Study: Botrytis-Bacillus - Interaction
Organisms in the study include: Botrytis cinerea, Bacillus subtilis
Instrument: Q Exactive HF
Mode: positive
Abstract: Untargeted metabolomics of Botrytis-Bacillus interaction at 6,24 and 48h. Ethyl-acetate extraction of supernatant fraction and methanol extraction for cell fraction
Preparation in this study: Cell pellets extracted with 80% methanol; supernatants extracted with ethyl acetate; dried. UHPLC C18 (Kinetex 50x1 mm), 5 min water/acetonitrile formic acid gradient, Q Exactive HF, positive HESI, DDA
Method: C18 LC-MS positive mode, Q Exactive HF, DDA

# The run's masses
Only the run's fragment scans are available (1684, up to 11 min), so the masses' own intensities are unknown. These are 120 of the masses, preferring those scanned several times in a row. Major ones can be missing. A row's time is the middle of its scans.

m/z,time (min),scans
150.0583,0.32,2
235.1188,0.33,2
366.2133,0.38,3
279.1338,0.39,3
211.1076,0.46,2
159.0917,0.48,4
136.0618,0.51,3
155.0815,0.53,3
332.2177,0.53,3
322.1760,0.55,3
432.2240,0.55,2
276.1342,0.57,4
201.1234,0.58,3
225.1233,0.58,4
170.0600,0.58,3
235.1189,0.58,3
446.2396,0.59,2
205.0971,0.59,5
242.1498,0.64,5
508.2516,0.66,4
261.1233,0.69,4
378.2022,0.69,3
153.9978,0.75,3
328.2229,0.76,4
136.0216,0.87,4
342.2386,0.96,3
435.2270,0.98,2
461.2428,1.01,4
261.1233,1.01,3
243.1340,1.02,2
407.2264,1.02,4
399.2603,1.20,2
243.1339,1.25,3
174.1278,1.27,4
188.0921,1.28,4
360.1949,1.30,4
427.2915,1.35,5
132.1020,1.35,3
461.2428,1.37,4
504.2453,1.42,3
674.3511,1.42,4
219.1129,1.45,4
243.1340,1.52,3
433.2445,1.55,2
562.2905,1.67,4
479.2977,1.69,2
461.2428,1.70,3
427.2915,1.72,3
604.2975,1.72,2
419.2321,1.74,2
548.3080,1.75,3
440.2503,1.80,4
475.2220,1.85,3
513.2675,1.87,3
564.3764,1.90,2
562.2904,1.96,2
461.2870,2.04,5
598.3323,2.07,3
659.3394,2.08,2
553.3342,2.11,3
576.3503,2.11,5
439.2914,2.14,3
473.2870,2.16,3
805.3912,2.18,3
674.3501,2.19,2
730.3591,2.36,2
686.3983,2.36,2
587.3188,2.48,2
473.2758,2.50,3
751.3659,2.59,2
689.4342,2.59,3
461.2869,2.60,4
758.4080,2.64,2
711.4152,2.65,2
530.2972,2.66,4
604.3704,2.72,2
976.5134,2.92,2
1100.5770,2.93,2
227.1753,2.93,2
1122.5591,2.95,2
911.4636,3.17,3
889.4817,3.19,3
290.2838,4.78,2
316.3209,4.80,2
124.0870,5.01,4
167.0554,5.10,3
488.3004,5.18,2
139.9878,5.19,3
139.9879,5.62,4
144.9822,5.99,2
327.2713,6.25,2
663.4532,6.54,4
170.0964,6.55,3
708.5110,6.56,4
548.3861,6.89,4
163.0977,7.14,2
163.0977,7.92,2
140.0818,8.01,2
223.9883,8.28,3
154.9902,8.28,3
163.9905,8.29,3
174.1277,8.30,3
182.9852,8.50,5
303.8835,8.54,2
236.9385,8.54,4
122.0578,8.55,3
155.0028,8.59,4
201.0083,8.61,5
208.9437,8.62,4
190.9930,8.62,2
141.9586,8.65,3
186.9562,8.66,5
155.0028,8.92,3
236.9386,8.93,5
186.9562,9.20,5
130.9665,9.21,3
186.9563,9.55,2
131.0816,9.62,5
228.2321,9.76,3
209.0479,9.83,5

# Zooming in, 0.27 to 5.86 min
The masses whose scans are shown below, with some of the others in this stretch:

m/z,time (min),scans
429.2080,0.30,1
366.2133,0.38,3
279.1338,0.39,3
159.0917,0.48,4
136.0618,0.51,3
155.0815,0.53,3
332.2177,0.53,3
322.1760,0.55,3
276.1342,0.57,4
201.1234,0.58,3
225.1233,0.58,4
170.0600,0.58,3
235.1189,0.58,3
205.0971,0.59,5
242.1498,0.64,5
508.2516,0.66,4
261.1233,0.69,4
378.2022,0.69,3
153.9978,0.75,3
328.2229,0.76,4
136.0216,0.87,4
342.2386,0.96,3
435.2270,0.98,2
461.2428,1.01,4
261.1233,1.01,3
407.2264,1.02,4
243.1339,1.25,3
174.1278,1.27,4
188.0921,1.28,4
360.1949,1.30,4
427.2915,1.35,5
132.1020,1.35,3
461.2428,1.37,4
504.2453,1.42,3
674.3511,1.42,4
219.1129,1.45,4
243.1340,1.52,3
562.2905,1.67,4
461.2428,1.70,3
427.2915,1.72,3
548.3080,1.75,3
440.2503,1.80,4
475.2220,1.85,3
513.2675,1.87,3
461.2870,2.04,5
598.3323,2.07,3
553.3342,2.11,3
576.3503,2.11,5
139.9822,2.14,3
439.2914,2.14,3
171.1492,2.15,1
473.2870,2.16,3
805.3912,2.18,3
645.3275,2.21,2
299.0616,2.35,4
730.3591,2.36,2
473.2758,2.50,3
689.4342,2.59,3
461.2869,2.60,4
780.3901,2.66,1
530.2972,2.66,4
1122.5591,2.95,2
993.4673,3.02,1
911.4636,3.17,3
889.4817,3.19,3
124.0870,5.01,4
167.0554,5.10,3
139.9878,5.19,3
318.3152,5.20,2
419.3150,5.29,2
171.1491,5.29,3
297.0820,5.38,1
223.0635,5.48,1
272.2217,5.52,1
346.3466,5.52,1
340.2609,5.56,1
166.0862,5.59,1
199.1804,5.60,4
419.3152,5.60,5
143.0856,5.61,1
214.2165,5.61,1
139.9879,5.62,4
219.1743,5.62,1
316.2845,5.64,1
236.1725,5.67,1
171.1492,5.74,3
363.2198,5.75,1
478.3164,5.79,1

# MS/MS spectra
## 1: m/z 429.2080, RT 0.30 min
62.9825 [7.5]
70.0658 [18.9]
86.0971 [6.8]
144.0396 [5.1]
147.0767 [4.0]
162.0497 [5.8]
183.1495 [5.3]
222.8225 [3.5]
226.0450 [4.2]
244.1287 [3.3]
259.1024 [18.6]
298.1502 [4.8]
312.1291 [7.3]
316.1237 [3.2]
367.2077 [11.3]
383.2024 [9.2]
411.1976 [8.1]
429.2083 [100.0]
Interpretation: Mass differences fit H2O to 411.1976, CH2O2 to 383.2024. Fragments with one fitting formula: 147.0767 C5H11N2O3+. No confident formula. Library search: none.

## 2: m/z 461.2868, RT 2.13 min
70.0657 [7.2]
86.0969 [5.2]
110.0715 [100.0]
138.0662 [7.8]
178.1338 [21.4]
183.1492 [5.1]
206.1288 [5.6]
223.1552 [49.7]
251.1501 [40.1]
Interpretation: Fragments with one fitting formula: 138.0662 C6H8N3O+, 110.0715 C5H8N3+, 86.0969 C5H12N+, 70.0657 C4H8N+. Often a marker: 110.0715 (histidine immonium); isomers are possible. Tentative formulas, best first: C23H37N6O4+, score 0.22. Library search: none.

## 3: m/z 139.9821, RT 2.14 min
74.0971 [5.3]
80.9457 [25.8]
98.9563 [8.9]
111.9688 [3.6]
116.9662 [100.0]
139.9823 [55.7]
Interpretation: Likely inorganic or metal-containing ion.

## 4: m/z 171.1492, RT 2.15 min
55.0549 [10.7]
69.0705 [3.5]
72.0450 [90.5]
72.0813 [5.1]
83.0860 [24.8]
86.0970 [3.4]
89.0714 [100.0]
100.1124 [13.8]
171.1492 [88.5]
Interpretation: Likely formula C9H18N2O ([M+H]+, ion C9H19N2O+).
Structure candidates for C9H18N2O [M+H]+, most likely first:
- 3-Cyclohexyl-1,1-dimethylurea, CN(C)C(=O)NC1CCCCC1, p=0.28
- something else, p=0.72
Fragment ions:
- 55.0549 = C4H7+
- 72.0450 = C3H6NO+
- 72.0813 = C4H10N+
- 83.0860 = C6H11+
- 89.0714 = C3H9N2O+
- 100.1124 = C6H14N+
- 171.1492 = precursor

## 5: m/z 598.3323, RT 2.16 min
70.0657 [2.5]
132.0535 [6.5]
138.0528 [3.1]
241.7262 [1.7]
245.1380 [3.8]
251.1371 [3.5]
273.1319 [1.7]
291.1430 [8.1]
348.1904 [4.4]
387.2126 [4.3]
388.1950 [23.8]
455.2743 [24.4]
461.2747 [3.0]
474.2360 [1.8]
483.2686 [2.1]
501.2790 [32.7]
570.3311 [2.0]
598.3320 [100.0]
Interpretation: Likely formula C28H45N7O6 ([M+Na]+, ion C28H45N7NaO6+). Likely class: Polypeptides.
Fragment ions:
- 70.0657 = C4H8N+
- 132.0535 = C5H7N3Na+
- 251.1371 = C11H20N2NaO3+
- 291.1430 = C12H20N4NaO3+
- 387.2126 = C17H28N6NaO3+
- 388.1950 = C14H26N7O6+
- 455.2743 = C22H36N6NaO3+
- 461.2747 = C22H38N4NaO5+
- 483.2686 = C23H36N6NaO4+
- 598.3320 = precursor

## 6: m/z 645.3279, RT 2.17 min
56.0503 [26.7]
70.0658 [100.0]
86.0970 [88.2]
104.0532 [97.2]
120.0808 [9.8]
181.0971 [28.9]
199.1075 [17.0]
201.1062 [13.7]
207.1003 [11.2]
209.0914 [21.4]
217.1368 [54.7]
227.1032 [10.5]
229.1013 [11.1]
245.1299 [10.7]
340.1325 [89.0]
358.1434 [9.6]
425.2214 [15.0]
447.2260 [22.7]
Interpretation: Best ion formula, uncertain: C28H49N6O9S+.
Structure candidates for C28H48N6O9S [M+H]+, most likely first:
- CCC(C)C(NC(=O)C(CCSC)NC(=O)C1CCCN1C(=O)C(N)CCC(=O)O)C(=O)NCC(=O)NC(C(=O)O)C(C)C, p=0.19
- something else, p=0.81
Fragment ions:
- 56.0503 = C3H6N+
- 70.0658 = C4H8N+
- 86.0970 = C5H12N+
- 104.0532 = C4H10NS+
- 120.0808 = C8H10N+
- 181.0971 = C9H13N2O2+
- 199.1075 = C9H15N2O3+
- 201.1062 = C9H17N2OS+
- 209.0914 = C8H11N5O2+•
- 217.1368 = C10H21N2OS+
- 227.1032 = C10H15N2O4+
- 358.1434 = C15H24N3O5S+

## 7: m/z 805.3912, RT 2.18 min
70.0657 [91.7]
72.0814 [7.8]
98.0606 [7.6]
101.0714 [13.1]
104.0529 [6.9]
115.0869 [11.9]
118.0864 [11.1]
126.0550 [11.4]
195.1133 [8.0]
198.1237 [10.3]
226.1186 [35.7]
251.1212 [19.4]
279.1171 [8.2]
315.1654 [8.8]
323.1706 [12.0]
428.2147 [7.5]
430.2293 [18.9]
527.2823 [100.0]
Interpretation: Likely formula C37H56N8O10S ([M+H]+, ion C37H57N8O10S+).
Structure candidates for C37H56N8O10S [M+H]+, most likely first:
- CSCCC(N)C(=O)NC(Cc1ccccc1)C(=O)N1CCCC1C(=O)N1CCCC1C(=O)NC(CCC(N)=O)C(=O)NC(CO)C(=O)NC(C(=O)O)C(C)C (in silico), p=0.10
- something else, p=0.90
Fragment ions:
- 70.0657 = C4H8N+
- 72.0814 = C4H10N+
- 98.0606 = C5H8NO+
- 101.0714 = C4H9N2O+
- 104.0529 = C4H10NS+
- 115.0869 = C5H11N2O+
- 118.0864 = C5H12NO2+
- 126.0550 = C6H8NO2+
- 198.1237 = C9H16N3O2+
- 226.1186 = C10H16N3O3+
- 315.1654 = C12H27O9+
- 323.1706 = C14H27O8+
- 428.2147 = C18H30N5O7+

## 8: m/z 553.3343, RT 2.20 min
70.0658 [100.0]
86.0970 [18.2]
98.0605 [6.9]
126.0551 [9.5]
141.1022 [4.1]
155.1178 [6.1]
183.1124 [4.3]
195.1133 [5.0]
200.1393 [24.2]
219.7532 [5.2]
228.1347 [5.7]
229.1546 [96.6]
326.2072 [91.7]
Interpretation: Tentatively CCC(C)C(NC(=O)C(N)CC(N)=O)C(=O)N1CCCC1C(=O)N1CCCC1C(=O)NC(CC(C)C)C(=O)O or a related isomer (C26H44N6O7, [M+H]+). Likely class: Polypeptides.
Fragment ions:
- 70.0658 = C4H8N+
- 86.0970 = C5H12N+
- 98.0605 = C5H8NO+
- 126.0551 = C6H8NO2+
- 141.1022 = C7H13N2O+
- 155.1178 = C8H15N2O+
- 183.1124 = C9H15N2O2+
- 195.1133 = C10H15N2O2+
- 200.1393 = C9H18N3O2+
- 228.1347 = C10H18N3O3+
- 229.1546 = C11H21N2O3+
- 326.2072 = C16H28N3O4+

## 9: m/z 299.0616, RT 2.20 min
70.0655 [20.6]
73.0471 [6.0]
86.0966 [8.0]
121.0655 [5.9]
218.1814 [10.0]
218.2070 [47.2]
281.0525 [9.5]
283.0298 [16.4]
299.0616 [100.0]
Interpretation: Mass differences fit H2O to 281.0525. Fragments with one fitting formula: 86.0966 C5H12N+, 70.0655 C4H8N+. Often a marker: 86.0966 (leucine or isoleucine immonium), 70.0655 (proline immonium); isomers are possible. No confident formula. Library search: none.

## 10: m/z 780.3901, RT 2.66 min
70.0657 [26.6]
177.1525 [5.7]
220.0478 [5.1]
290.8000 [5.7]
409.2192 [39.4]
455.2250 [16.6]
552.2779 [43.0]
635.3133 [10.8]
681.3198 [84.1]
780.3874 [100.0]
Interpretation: Likely formula C37H55N7O10 ([M+Na]+, ion C37H55N7NaO10+). Likely class: Carboxylic acids and derivatives.
Structure candidates for C37H55N7O10 [M+Na]+, most likely first:
- CC(NC(=O)C(N)C(C)C)C(=O)N1CCCC1C(=O)NC(Cc1ccccc1)C(=O)N1CCCC1C(=O)NC(CCC(=O)O)C(=O)NC(C(=O)O)C(C)C (in silico), p=0.21
- something else, p=0.79
Fragment ions:
- 70.0657 = C4H8N+
- 635.3133 = C28H46N5NaO10+•
- 780.3874 = precursor

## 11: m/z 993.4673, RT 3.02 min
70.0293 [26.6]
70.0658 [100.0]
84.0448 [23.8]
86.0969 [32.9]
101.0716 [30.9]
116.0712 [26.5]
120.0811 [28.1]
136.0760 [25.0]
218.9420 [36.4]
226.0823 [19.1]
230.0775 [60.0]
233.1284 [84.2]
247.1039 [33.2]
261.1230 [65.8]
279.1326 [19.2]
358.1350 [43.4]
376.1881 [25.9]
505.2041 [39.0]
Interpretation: Best ion formula, uncertain: C47H65N10O14+.
Fragment ions:
- 70.0293 = C3H4NO+
- 70.0658 = C4H8N+
- 84.0448 = C4H6NO+
- 86.0969 = C5H12N+
- 101.0716 = C4H9N2O+
- 116.0712 = C5H10NO2+
- 120.0811 = C8H10N+
- 136.0760 = C8H10NO+
- 226.0823 = C9H12N3O4+
- 230.0775 = C8H12N3O5+
- 233.1284 = C13H17N2O2+
- 247.1039 = C8H15N4O5+
- 261.1230 = C14H17N2O3+
- 279.1326 = C10H15N8O2+

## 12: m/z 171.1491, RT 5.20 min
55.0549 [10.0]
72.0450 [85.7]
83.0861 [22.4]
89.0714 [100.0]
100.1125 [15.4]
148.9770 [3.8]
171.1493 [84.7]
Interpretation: Likely formula C9H18N2O ([M+H]+, ion C9H19N2O+).
Structure candidates for C9H18N2O [M+H]+, most likely first:
- 3-Cyclohexyl-1,1-dimethylurea, CN(C)C(=O)NC1CCCCC1, p=0.28
- something else, p=0.72
Fragment ions:
- 55.0549 = C4H7+
- 72.0450 = C3H6NO+
- 83.0861 = C6H11+
- 89.0714 = C3H9N2O+
- 100.1125 = C6H14N+
- 171.1493 = precursor

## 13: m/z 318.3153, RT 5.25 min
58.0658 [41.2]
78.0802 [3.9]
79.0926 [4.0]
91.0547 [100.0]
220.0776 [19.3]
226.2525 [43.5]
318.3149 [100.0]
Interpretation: Likely Benzalkonium, CCCCCCCCCCCCC[N+](C)(C)Cc1ccccc1 or a close isomer (C22H40N, [M]+). Likely class: Benzene and substituted derivatives.
Fragment ions:
- 58.0658 = C3H8N+
- 91.0547 = C7H7+
- 226.2525 = C15H32N+
- 318.3149 = precursor

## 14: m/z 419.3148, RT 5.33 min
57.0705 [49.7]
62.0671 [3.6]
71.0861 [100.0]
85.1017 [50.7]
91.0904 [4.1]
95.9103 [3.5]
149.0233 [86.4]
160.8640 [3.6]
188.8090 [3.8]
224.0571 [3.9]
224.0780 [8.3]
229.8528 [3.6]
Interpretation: Likely formula C26H42O4 ([M+H]+, ion C26H43O4+). Likely class: Benzene and substituted derivatives.
Fragment ions:
- 57.0705 = C4H9+
- 71.0861 = C5H11+
- 85.1017 = C6H13+
- 149.0233 = C8H5O3+

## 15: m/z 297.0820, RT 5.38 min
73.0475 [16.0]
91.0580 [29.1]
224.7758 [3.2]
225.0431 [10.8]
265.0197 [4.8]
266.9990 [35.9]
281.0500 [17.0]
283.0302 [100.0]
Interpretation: Probably not a sample metabolite as such: iron adduct ion, FeC10H25O4S+.

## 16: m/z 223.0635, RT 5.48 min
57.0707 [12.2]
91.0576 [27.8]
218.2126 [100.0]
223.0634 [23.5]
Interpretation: Likely metal adduct ion. A better scan would help confirm this.

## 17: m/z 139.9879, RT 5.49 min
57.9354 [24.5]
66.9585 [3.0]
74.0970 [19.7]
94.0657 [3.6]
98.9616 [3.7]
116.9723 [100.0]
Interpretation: Likely inorganic or metal-containing ion. A better scan would help confirm this.

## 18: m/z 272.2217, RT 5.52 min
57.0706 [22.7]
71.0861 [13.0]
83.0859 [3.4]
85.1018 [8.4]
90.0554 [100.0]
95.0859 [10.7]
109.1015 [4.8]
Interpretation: Likely formula C15H29NO3 ([M+H]+, ion C15H30NO3+). Likely class: Carboxylic acids and derivatives.
Fragment ions:
- 57.0706 = C4H9+
- 71.0861 = C5H11+
- 85.1018 = C6H13+
- 90.0554 = C3H8NO2+
- 95.0859 = C7H11+
- 109.1015 = C8H13+

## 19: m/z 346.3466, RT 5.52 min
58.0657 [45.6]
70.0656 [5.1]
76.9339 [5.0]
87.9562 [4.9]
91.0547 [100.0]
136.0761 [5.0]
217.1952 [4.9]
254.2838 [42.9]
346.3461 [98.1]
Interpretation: Likely benzyl-dimethyl-pentadecylazanium, CCCCCCCCCCCCCCC[N+](C)(C)Cc1ccccc1 or a close isomer (C24H44N, [M]+). Likely class: Benzene and substituted derivatives.
Fragment ions:
- 58.0657 = C3H8N+
- 70.0656 = C4H8N+
- 91.0547 = C7H7+
- 217.1952 = C16H25+
- 254.2838 = C17H36N+
- 346.3461 = precursor

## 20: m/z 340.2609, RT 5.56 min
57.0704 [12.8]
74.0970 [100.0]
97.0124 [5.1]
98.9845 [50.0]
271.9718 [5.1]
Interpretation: Fragments with one fitting formula: 74.0970 C4H12N+, 57.0704 C4H9+. No confident formula. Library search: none.

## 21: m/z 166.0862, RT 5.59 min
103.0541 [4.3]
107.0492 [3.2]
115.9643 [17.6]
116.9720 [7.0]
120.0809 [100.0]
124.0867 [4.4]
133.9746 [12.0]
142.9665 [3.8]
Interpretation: [M+H]+ of C9H11NO2; best candidate, uncertain: Phenylalanine, NC(Cc1ccccc1)C(=O)O. The call may need more than this one scan.
Structure candidates for C9H11NO2 [M+H]+, most likely first:
- Phenylalanine, NC(Cc1ccccc1)C(=O)O, p=0.63
- something else, p=0.37
Fragment ions:
- 103.0541 = C8H7+
- 120.0809 = C8H10N+

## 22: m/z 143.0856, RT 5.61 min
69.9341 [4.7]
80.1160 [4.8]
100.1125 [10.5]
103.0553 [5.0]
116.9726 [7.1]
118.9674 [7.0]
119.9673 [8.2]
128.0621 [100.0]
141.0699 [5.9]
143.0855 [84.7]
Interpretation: Composition C11H11+; not identified further. A better scan would help confirm this.
Fragment ions:
- 103.0553 = C8H7+
- 128.0621 = C10H8+•
- 143.0855 = precursor

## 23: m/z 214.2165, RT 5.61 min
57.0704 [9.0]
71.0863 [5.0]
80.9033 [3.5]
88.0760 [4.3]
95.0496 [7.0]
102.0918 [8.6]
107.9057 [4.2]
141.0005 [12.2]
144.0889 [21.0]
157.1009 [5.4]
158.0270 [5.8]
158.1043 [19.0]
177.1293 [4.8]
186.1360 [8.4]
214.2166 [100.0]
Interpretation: Composition C13H28NO+; not identified further. A better scan would help confirm this.

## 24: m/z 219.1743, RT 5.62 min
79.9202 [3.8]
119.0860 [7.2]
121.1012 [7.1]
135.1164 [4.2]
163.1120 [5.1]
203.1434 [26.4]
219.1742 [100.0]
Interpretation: Likely formula C15H22O ([M+H]+, ion C15H23O+).
Structure candidates for C15H22O [M+H]+, most likely first:
- 3,5-Di-tert-butylbenzaldehyde, CC(C)(C)c1cc(C=O)cc(C(C)(C)C)c1, p=0.24
- something else, p=0.76
Fragment ions:
- 119.0860 = C9H11+
- 121.1012 = C9H13+
- 135.1164 = C10H15+
- 163.1120 = C11H15O+
- 203.1434 = C14H19O+
- 219.1742 = precursor

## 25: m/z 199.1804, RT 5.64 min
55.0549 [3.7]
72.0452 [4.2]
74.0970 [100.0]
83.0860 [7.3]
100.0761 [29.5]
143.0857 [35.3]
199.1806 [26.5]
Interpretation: Likely formula C11H22N2O ([M+H]+, ion C11H23N2O+). Likely class: Organic carbonic acids and derivatives.
Structure candidates for C11H22N2O [M+H]+, most likely first:
- 3-cyclohexyl-1,1-diethylurea, CCN(CC)C(=O)NC1CCCCC1, p=0.24
- something else, p=0.76
Fragment ions:
- 72.0452 = C3H6NO+
- 74.0970 = C4H12N+
- 83.0860 = C6H11+
- 100.0761 = C5H10NO+
- 199.1806 = precursor

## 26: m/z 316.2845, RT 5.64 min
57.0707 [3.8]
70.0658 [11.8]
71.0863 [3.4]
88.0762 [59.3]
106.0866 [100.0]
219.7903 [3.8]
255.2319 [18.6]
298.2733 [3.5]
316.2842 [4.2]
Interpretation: Likely N,N-bis(2-hydroxyethyl)tetradecanamide, CCCCCCCCCCCCCC(=O)N(CCO)CCO or a close isomer (C18H37NO3, [M+H]+). Likely class: Fatty Acyls.
Fragment ions:
- 70.0658 = C4H8N+
- 88.0762 = C4H10NO+
- 106.0866 = C4H12NO2+
- 255.2319 = C16H31O2+
- 316.2842 = precursor

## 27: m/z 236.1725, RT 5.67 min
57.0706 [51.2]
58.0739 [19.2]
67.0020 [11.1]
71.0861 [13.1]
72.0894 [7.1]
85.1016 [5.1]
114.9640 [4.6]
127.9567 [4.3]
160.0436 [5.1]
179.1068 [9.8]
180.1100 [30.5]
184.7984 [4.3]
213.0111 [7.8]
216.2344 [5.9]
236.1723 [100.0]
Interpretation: Composition C15H23O2+; not identified further. The selected precursor is its M+1 isotope peak.

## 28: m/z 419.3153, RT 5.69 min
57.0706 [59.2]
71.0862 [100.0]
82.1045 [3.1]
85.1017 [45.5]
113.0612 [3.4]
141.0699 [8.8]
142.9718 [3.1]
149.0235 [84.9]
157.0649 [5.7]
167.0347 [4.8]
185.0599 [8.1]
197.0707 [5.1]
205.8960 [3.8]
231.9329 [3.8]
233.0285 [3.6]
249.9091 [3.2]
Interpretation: Likely formula C26H42O4 ([M+H]+, ion C26H43O4+). Likely class: Benzene and substituted derivatives.
Fragment ions:
- 57.0706 = C4H9+
- 71.0862 = C5H11+
- 85.1017 = C6H13+
- 141.0699 = C11H9+
- 149.0235 = C8H5O3+
- 157.0649 = C11H9O+
- 167.0347 = C8H7O4+
- 185.0599 = C12H9O2+

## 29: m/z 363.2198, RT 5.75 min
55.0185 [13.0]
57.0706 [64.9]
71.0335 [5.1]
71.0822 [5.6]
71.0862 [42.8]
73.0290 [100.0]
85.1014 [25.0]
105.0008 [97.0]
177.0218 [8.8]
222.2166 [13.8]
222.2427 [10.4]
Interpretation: Best ion formula, uncertain: C18H35O5S+.
Structure candidates for C18H34O5S [M+H]+, most likely first:
- CCCCCCCCCCCCOC(=O)CCS(=O)CCC(=O)O (in silico), p=0.17
- something else, p=0.83
Fragment ions:
- 55.0185 = C3H3O+
- 57.0706 = C4H9+
- 71.0862 = C5H11+
- 73.0290 = C3H5O2+
- 85.1014 = C6H13+
- 105.0008 = C3H5O2S+
- 177.0218 = C6H9O4S+

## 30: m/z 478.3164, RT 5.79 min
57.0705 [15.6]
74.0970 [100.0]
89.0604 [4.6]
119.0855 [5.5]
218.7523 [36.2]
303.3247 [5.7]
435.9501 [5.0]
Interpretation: Fragments with one fitting formula: 119.0855 C9H11+, 74.0970 C4H12N+, 57.0705 C4H9+. No confident formula. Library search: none.

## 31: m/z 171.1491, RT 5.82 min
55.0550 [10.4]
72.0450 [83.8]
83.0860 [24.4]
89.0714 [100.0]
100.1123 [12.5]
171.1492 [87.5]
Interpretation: Likely formula C9H18N2O ([M+H]+, ion C9H19N2O+).
Structure candidates for C9H18N2O [M+H]+, most likely first:
- 3-Cyclohexyl-1,1-dimethylurea, CN(C)C(=O)NC1CCCCC1, p=0.28
- something else, p=0.72
Fragment ions:
- 55.0550 = C4H7+
- 72.0450 = C3H6NO+
- 83.0860 = C6H11+
- 89.0714 = C3H9N2O+
- 100.1123 = C6H14N+
- 171.1492 = precursor

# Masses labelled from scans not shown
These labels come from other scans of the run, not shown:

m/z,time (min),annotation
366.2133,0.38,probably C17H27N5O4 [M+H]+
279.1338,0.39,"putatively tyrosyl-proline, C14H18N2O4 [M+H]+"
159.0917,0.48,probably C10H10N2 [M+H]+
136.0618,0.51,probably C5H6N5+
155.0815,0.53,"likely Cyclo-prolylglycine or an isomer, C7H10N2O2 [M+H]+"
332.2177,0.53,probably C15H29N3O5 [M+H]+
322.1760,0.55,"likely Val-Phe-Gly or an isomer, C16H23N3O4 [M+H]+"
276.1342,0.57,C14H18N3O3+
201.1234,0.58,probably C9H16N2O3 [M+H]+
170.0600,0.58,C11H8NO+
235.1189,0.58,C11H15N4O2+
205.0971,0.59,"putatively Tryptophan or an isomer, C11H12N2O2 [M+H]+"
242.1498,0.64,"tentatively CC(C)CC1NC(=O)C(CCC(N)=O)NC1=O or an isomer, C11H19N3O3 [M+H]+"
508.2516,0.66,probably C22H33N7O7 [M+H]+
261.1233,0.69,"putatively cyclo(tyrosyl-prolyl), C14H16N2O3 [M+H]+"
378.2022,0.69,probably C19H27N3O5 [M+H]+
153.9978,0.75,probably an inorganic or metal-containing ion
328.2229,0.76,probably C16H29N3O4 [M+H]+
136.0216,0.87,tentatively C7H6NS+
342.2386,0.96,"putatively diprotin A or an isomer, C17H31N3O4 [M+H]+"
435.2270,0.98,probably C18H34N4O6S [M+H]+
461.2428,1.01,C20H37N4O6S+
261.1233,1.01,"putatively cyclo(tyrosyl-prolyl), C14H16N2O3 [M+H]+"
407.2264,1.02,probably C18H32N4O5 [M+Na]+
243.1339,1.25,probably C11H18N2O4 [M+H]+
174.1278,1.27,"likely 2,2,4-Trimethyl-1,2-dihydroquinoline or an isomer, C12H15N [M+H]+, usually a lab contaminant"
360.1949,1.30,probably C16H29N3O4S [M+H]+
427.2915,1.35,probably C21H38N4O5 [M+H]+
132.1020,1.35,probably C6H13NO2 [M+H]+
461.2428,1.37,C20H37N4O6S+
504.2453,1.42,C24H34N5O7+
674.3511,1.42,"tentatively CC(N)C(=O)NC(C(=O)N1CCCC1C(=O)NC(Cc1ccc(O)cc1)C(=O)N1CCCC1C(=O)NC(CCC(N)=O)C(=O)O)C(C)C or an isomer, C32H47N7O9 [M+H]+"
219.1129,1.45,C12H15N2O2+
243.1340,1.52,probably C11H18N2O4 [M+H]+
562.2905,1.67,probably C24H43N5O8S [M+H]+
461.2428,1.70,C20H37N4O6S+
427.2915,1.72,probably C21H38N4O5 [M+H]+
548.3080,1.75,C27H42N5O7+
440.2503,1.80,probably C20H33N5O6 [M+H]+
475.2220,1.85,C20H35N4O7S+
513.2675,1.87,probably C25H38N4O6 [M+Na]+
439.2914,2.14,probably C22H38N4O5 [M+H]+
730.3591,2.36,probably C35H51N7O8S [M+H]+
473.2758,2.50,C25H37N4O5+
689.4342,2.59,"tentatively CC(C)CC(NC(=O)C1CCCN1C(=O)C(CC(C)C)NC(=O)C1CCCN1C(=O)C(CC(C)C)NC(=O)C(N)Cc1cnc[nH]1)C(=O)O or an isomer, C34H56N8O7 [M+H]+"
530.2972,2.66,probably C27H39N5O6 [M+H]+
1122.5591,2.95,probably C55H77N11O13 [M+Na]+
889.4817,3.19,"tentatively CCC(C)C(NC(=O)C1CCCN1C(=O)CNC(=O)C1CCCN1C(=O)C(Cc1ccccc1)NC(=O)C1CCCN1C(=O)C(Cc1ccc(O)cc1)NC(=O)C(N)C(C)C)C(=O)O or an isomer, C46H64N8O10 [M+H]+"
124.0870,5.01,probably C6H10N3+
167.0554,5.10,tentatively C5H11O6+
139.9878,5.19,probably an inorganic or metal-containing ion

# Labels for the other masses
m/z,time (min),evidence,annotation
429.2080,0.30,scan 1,not assigned
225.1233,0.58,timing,probably [M+H-NH3]+ of the molecule that gives 242.1498 (tentatively CC(C)CC1NC(=O)C(CCC(N)=O)NC1=O or an isomer)
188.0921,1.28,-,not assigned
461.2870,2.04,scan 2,not assigned
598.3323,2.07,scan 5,probably C28H45N7O6 [M+Na]+
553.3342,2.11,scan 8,"tentatively CCC(C)C(NC(=O)C(N)CC(N)=O)C(=O)N1CCCC1C(=O)N1CCCC1C(=O)NC(CC(C)C)C(=O)O or an isomer, C26H44N6O7 [M+H]+"
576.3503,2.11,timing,probably [M+H]+ of the molecule that gives 598.3323 (C28H45N7O6)
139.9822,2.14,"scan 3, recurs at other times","probably an inorganic or metal-containing ion (perhaps background, or a peak's tail)"
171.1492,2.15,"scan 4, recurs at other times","probably C9H18N2O [M+H]+ (perhaps background, or a peak's tail)"
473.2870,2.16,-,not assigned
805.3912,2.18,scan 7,probably C37H56N8O10S [M+H]+
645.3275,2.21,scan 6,tentatively C28H49N6O9S+
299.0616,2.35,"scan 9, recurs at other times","not assigned (perhaps background, or a peak's tail)"
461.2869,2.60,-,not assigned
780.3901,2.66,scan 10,probably C37H55N7O10 [M+Na]+
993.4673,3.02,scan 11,tentatively C47H65N10O14+
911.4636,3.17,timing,probably [M+Na]+ of the molecule that gives 889.4817 (C46H64N8O10)
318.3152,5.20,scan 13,"likely Benzalkonium or an isomer, C22H40N [M]+, usually a lab contaminant"
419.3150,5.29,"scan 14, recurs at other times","probably C26H42O4 [M+H]+ (perhaps background, or a peak's tail)"
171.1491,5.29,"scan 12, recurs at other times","probably C9H18N2O [M+H]+ (perhaps background, or a peak's tail)"
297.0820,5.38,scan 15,probably an iron adduct ion
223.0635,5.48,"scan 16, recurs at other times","probably a metal adduct ion (perhaps background, or a peak's tail)"
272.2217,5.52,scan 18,probably C15H29NO3 [M+H]+
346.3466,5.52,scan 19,"likely benzyl-dimethyl-pentadecylazanium or an isomer, C24H44N [M]+, usually a lab contaminant"
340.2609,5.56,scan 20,not assigned
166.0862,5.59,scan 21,"tentatively Phenylalanine, C9H11NO2 [M+H]+"
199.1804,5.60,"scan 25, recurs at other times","probably C11H22N2O [M+H]+ (perhaps background, or a peak's tail)"
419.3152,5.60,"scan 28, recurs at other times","probably C26H42O4 [M+H]+ (perhaps background, or a peak's tail)"
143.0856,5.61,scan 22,probably C11H11+
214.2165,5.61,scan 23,probably C13H28NO+
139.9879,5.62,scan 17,probably an inorganic or metal-containing ion
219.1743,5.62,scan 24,probably C15H22O [M+H]+
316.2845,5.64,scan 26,"likely N,N-bis(2-hydroxyethyl)tetradecanamide or an isomer, C18H37NO3 [M+H]+, usually a lab contaminant"
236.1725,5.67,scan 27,perhaps an isotope peak of C15H23O2+
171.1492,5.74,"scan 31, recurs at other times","probably C9H18N2O [M+H]+ (perhaps background, or a peak's tail)"
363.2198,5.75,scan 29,tentatively C18H35O5S+
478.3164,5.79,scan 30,not assigned

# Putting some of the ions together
- At 0.64 min, 2 masses probably come from one molecule, tentatively CC(C)CC1NC(=O)C(CCC(N)=O)NC1=O or an isomer (C11H19N3O3): 242.1498 [M+H]+ and 225.1233 [M+H-NH3]+.
- At 2.07 min, 2 masses probably come from one molecule, C28H45N7O6: 598.3323 [M+Na]+ and 576.3503 [M+H]+.
- At 3.19 min, 2 masses probably come from one molecule, tentatively CCC(C)C(NC(=O)C1CCCN1C(=O)CNC(=O)C1CCCN1C(=O)C(Cc1ccccc1)NC(=O)C1CCCN1C(=O)C(Cc1ccc(O)cc1)NC(=O)C(N)C(C)C)C(=O)O or an isomer (C46H64N8O10): 889.4817 [M+H]+ and 911.4636 [M+Na]+.